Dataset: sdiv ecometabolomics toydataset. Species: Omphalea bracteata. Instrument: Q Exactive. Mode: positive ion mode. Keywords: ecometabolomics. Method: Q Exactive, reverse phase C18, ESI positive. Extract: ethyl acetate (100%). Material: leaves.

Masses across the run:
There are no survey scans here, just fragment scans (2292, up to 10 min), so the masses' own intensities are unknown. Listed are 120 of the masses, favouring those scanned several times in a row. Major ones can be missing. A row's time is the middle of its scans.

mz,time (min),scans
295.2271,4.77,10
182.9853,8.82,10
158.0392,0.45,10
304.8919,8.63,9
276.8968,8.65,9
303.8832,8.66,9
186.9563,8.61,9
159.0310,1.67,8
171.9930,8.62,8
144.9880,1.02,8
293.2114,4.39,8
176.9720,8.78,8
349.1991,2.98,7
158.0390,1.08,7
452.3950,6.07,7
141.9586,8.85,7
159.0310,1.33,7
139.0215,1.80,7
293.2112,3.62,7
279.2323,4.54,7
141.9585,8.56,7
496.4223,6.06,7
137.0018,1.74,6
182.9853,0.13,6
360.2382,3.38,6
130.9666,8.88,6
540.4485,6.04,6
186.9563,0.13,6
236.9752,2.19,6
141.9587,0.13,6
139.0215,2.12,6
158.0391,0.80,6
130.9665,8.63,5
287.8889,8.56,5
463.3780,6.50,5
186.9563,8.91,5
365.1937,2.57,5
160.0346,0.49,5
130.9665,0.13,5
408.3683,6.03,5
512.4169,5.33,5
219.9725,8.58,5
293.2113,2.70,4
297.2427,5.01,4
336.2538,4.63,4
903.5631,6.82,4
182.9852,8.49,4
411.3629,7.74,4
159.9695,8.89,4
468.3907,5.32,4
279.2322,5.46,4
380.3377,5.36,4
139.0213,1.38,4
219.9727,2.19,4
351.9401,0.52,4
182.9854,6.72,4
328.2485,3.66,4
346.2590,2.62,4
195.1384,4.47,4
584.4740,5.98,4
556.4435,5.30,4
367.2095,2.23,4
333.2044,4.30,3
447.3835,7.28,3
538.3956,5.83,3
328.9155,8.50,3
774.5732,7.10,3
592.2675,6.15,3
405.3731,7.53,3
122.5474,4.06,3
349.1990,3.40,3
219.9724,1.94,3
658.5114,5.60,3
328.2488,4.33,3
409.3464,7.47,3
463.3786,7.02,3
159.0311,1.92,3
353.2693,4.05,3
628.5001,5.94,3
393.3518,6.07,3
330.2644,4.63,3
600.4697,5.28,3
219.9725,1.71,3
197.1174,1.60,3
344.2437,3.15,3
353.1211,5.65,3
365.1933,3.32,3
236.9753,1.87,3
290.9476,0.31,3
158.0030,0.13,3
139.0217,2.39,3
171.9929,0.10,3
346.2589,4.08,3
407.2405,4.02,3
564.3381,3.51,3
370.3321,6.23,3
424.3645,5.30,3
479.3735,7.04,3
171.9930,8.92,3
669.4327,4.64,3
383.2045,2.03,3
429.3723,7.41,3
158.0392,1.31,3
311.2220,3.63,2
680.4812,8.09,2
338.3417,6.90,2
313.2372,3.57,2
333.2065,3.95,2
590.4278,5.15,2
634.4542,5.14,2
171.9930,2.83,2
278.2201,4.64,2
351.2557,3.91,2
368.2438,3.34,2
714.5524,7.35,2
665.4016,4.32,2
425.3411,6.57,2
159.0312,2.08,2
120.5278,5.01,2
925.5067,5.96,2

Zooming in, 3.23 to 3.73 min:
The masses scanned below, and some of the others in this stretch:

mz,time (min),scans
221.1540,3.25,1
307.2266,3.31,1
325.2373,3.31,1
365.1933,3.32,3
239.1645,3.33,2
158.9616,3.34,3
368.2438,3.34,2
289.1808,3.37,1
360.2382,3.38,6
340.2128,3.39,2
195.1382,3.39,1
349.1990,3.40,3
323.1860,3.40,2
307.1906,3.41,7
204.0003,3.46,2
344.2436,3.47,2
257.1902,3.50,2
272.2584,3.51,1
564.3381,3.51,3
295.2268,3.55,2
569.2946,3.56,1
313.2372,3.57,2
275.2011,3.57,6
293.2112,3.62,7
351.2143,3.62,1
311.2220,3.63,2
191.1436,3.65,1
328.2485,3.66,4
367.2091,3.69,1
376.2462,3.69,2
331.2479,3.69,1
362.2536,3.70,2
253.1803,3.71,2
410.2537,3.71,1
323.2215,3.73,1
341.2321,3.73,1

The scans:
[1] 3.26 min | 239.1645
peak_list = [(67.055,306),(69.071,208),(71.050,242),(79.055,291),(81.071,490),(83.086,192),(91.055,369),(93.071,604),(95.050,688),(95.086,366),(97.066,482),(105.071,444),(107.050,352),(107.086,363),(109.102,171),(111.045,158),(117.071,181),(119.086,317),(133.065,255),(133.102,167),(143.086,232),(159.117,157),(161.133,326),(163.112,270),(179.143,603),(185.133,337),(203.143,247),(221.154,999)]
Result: Assigned product ions: 221.154 C14H21O2+, 179.143 C12H19O+, 95.050 C6H7O+, 93.071 C7H9+. Composition C14H23O3+; not identified further. (p = 0.99)

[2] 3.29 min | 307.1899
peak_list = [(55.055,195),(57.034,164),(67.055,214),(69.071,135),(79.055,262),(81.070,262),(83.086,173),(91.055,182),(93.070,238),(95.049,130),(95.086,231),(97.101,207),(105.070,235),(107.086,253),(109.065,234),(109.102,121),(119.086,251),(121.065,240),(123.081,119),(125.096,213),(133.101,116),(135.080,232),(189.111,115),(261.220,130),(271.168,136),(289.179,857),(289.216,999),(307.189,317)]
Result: Composition C18H27O4+; not identified further. A better scan would help confirm this. (p = 0.97)

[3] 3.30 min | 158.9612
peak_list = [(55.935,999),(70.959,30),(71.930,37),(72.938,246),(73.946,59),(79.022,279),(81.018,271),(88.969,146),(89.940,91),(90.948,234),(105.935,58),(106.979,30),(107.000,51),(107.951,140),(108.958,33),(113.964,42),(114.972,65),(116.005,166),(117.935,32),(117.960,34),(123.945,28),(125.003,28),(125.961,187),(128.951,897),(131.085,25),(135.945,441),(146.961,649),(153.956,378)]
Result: Reads as inorganic or metal-containing ion. (p = 0.80)

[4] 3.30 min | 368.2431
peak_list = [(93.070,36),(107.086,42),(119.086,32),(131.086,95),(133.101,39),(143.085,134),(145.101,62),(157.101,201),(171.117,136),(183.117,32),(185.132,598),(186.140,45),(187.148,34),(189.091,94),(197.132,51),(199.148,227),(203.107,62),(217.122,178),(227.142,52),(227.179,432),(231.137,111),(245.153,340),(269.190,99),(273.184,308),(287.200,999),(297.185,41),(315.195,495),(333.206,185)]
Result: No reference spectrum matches. No confident formula. By mass alone: 157.101 C12H13+, 143.085 C11H11+, 131.086 C10H11+.

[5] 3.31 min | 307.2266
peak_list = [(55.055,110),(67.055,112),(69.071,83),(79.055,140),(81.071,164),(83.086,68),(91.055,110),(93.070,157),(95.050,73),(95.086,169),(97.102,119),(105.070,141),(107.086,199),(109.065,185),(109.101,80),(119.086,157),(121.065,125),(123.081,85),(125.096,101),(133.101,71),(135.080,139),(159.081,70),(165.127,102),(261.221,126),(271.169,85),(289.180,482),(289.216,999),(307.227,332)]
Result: Composition C19H31O3+; not identified further. (p = 1.00)

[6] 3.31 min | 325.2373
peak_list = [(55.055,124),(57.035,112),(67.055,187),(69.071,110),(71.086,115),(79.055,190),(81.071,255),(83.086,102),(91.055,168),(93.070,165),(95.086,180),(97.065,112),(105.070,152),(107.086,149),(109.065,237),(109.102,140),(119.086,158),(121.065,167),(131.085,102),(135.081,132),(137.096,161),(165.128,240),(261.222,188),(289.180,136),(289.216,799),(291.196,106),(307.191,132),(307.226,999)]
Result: Fragment formulas: 165.128 C11H17O+, 109.065 C7H9O+, 81.071 C6H9+. Likely formula C19H32O4 ([M+H]+, ion C19H33O4+). (p = 0.90)

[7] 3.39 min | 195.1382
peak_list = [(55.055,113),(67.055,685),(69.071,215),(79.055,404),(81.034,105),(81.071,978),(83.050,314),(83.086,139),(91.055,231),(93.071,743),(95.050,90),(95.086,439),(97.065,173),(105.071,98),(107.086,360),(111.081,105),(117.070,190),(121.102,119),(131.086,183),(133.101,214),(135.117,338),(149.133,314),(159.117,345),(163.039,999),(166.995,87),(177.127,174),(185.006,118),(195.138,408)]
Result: Fragments: 93.071 C7H9+, 81.071 C6H9+. Composition C12H19O2+; not identified further. (p = 1.00)

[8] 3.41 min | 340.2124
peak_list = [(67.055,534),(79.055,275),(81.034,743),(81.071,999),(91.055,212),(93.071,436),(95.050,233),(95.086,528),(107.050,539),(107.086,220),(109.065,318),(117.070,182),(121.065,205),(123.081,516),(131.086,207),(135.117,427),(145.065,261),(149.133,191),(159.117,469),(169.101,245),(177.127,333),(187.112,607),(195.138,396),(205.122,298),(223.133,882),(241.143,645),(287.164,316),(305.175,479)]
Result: Fragments: 241.143 C13H21O4+, 223.133 C13H19O3+, 81.071 C6H9+, 81.034 C5H5O+. Composition C18H30NO5+; not identified further. (p = 0.95)

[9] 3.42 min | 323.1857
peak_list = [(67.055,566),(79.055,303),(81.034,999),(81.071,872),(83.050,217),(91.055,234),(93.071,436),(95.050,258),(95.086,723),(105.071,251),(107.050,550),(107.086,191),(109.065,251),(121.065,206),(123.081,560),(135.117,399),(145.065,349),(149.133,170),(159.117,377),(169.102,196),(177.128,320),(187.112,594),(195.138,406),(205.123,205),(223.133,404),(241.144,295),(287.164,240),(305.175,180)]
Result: Composition C18H27O5+; not identified further. (p = 0.99)

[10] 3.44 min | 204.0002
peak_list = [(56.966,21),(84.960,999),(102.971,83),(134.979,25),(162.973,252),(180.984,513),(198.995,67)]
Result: Reads as inorganic or metal-containing ion. (p = 0.80)

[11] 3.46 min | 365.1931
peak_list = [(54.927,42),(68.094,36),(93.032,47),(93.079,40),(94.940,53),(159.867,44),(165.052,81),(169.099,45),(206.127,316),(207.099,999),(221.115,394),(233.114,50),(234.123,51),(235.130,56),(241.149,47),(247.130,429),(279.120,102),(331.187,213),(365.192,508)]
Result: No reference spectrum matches. Tentative formulas, best first: C15H29N2O8+, score 0.09.

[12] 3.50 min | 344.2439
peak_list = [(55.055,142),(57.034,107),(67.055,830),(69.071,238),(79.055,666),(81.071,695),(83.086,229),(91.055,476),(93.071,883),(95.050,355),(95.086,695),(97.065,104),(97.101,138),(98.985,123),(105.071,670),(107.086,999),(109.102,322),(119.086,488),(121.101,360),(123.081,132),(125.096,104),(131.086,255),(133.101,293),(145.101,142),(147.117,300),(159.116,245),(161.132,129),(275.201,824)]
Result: Peaks explained: 107.086 C8H11+, 93.071 C7H9+, 67.055 C5H7+. Likely formula C18H30O5 ([M+NH4]+, ion C18H34NO5+). (p = 0.95)

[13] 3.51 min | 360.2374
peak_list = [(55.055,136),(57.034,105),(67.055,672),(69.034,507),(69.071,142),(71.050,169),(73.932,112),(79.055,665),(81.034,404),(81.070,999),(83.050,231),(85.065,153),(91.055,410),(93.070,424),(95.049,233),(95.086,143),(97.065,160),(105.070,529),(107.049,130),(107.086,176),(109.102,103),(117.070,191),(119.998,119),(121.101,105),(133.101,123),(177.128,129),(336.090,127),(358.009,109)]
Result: Fragment formulas: 105.070 C8H9+, 81.070 C6H9+, 79.055 C6H7+, 67.055 C5H7+. Likely formula C18H30O6 ([M+NH4]+, ion C18H34NO6+). (p = 0.94)

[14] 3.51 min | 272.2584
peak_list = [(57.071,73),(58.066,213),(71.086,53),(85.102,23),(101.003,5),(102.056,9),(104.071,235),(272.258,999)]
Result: Likely 2-(Dodecyldimethylammonio)acetate, CCCCCCCCCCCC[N+](C)(C)CC(=O)[O-] or a close isomer (C16H33NO2, [M+H]+). (p = 0.82) Likely class: Carboxylic acids and derivatives.

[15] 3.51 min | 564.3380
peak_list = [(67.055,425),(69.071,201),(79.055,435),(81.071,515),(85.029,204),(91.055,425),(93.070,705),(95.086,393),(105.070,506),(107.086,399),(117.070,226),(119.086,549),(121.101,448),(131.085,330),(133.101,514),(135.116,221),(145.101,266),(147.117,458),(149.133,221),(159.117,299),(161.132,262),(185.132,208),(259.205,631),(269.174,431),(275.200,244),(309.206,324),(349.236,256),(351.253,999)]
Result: Likely formula C27H46O11 ([M+NH4]+, ion C27H50NO11+). (p = 0.81)

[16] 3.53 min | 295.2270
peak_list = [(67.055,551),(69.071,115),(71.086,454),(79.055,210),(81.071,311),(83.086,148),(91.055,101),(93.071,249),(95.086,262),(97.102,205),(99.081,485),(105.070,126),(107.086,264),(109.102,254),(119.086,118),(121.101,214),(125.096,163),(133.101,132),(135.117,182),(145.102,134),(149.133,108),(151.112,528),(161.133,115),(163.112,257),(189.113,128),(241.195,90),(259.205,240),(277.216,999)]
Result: Composition C18H31O3+; not identified further. (p = 1.00)

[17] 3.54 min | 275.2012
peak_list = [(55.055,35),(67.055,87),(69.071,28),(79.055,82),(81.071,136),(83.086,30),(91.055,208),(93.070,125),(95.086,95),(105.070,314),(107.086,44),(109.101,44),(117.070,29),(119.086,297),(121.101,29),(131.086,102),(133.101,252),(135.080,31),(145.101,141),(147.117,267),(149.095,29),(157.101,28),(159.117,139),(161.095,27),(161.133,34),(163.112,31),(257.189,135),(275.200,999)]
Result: Assigned product ions: 147.117 C11H15+, 133.101 C10H13+, 119.086 C9H11+, 105.070 C8H9+. Composition C18H27O2+; not identified further. (p = 1.00) Likely class: Fatty Acyls.

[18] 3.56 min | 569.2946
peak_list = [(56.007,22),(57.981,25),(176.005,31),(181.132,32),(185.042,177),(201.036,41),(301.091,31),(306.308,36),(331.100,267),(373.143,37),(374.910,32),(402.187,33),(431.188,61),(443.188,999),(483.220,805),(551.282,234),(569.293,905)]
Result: Appears at about the same time as scan 15, and the two masses fit one molecule, C27H46O11, as [M+NH4]+ there and [M+Na]+ here. That would make the ion C27H46NaO11+.

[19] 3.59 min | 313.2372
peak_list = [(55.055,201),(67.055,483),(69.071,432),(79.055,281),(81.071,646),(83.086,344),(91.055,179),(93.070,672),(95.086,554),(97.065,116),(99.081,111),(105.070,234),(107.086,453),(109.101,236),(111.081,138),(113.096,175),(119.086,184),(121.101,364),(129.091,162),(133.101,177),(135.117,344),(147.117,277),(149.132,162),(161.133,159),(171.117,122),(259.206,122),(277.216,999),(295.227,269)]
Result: A weak lead: FA 18:1;O3, C18H34O5, [M+H-H2O]+. (p = 0.51)

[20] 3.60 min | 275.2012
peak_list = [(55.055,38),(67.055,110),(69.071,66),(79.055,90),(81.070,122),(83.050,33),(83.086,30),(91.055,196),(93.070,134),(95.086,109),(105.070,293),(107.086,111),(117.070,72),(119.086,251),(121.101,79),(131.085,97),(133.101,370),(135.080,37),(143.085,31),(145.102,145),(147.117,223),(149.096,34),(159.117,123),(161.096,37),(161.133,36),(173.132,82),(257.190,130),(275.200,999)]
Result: Composition C18H27O2+; not identified further. (p = 1.00) Likely class: Fatty Acyls.

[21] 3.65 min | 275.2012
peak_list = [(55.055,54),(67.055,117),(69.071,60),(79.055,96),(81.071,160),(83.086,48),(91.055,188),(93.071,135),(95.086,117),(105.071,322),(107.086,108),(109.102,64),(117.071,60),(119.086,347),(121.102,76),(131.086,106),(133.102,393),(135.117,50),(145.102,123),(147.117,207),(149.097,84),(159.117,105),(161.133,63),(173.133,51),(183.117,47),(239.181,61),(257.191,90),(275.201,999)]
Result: Composition C18H27O2+; not identified further. (p = 1.00) Likely class: Fatty Acyls.

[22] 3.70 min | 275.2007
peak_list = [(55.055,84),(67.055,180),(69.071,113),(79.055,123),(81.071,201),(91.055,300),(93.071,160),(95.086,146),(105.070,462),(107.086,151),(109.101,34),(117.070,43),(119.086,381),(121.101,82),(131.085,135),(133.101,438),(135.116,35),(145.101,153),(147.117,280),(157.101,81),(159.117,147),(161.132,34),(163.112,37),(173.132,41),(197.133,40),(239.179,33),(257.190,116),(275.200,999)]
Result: Composition C18H27O2+; not identified further. (p = 1.00) Likely class: Fatty Acyls.

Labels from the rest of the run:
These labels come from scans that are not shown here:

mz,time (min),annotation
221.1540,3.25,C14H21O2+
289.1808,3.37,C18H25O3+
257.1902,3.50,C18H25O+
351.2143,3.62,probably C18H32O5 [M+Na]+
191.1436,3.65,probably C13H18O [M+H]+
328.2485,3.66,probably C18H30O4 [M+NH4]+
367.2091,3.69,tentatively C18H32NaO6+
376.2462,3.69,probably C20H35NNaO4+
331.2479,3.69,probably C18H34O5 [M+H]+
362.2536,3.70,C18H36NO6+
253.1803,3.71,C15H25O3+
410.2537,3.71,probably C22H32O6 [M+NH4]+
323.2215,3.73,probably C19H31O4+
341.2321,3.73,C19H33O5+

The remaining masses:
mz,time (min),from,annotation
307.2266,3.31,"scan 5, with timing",probably [M+H-H2O]+ of the molecule that gives 325.2373 (C19H32O4)
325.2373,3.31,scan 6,probably C19H32O4 [M+H]+
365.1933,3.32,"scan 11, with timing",probably [M+Na]+ of the molecule that gives 360.2382 (C18H30O6)
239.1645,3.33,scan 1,C14H23O3+
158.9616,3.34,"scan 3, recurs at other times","probably an inorganic or metal-containing ion (perhaps background, or a peak's tail)"
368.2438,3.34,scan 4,unlabelled
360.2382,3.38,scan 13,probably C18H30O6 [M+NH4]+
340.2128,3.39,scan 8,C18H30NO5+
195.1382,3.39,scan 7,C12H19O2+
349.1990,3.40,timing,probably [M+Na]+ of the molecule that gives 344.2436 (C18H30O5)
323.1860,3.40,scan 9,C18H27O5+
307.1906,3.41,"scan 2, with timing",probably [M+H-2H2O]+ of the molecule that gives 360.2382 (C18H30O6)
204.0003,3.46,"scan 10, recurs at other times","probably an inorganic or metal-containing ion (perhaps background, or a peak's tail)"
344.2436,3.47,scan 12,probably C18H30O5 [M+NH4]+
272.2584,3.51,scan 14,"likely 2-(Dodecyldimethylammonio)acetate or an isomer, C16H33NO2 [M+H]+, usually a lab contaminant"
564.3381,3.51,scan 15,probably C27H46O11 [M+NH4]+
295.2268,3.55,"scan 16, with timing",probably [M+H-2H2O]+ of the molecule that gives 313.2372 (tentatively FA 18:1;O3)
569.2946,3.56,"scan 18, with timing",probably [M+Na]+ of the molecule that gives 564.3381 (C27H46O11)
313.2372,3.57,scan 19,"tentatively FA 18:1;O3, C18H34O5 [M+H-H2O]+"
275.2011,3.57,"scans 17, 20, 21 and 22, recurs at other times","C18H27O2+ (perhaps background, or a peak's tail)"
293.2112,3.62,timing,probably [M+H-H2O]+ of the molecule that gives 328.2485 (C18H30O4)
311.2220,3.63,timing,probably [M+H]+ of the molecule that gives 328.2485 (C18H30O4)

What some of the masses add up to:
- At 3.31 min, 2 masses probably come from one molecule, C19H32O4: 325.2373 [M+H]+ and 307.2266 [M+H-H2O]+.
- At 3.38 min, 3 masses probably come from one molecule, C18H30O6: 360.2382 [M+NH4]+, 365.1933 [M+Na]+ and 307.1906 [M+H-2H2O]+.
- At 3.47 min, 2 masses probably come from one molecule, C18H30O5: 344.2436 [M+NH4]+ and 349.1990 [M+Na]+.
- At 3.51 min, 2 masses probably come from one molecule, C27H46O11: 564.3381 [M+NH4]+ and 569.2946 [M+Na]+.
- At 3.57 min, 2 masses probably come from one molecule, tentatively FA 18:1;O3 (C18H34O5): 313.2372 [M+H-H2O]+ and 295.2268 [M+H-2H2O]+.
- At 3.66 min, 3 masses probably come from one molecule, C18H30O4: 328.2485 [M+NH4]+, 311.2220 [M+H]+ and 293.2112 [M+H-H2O]+.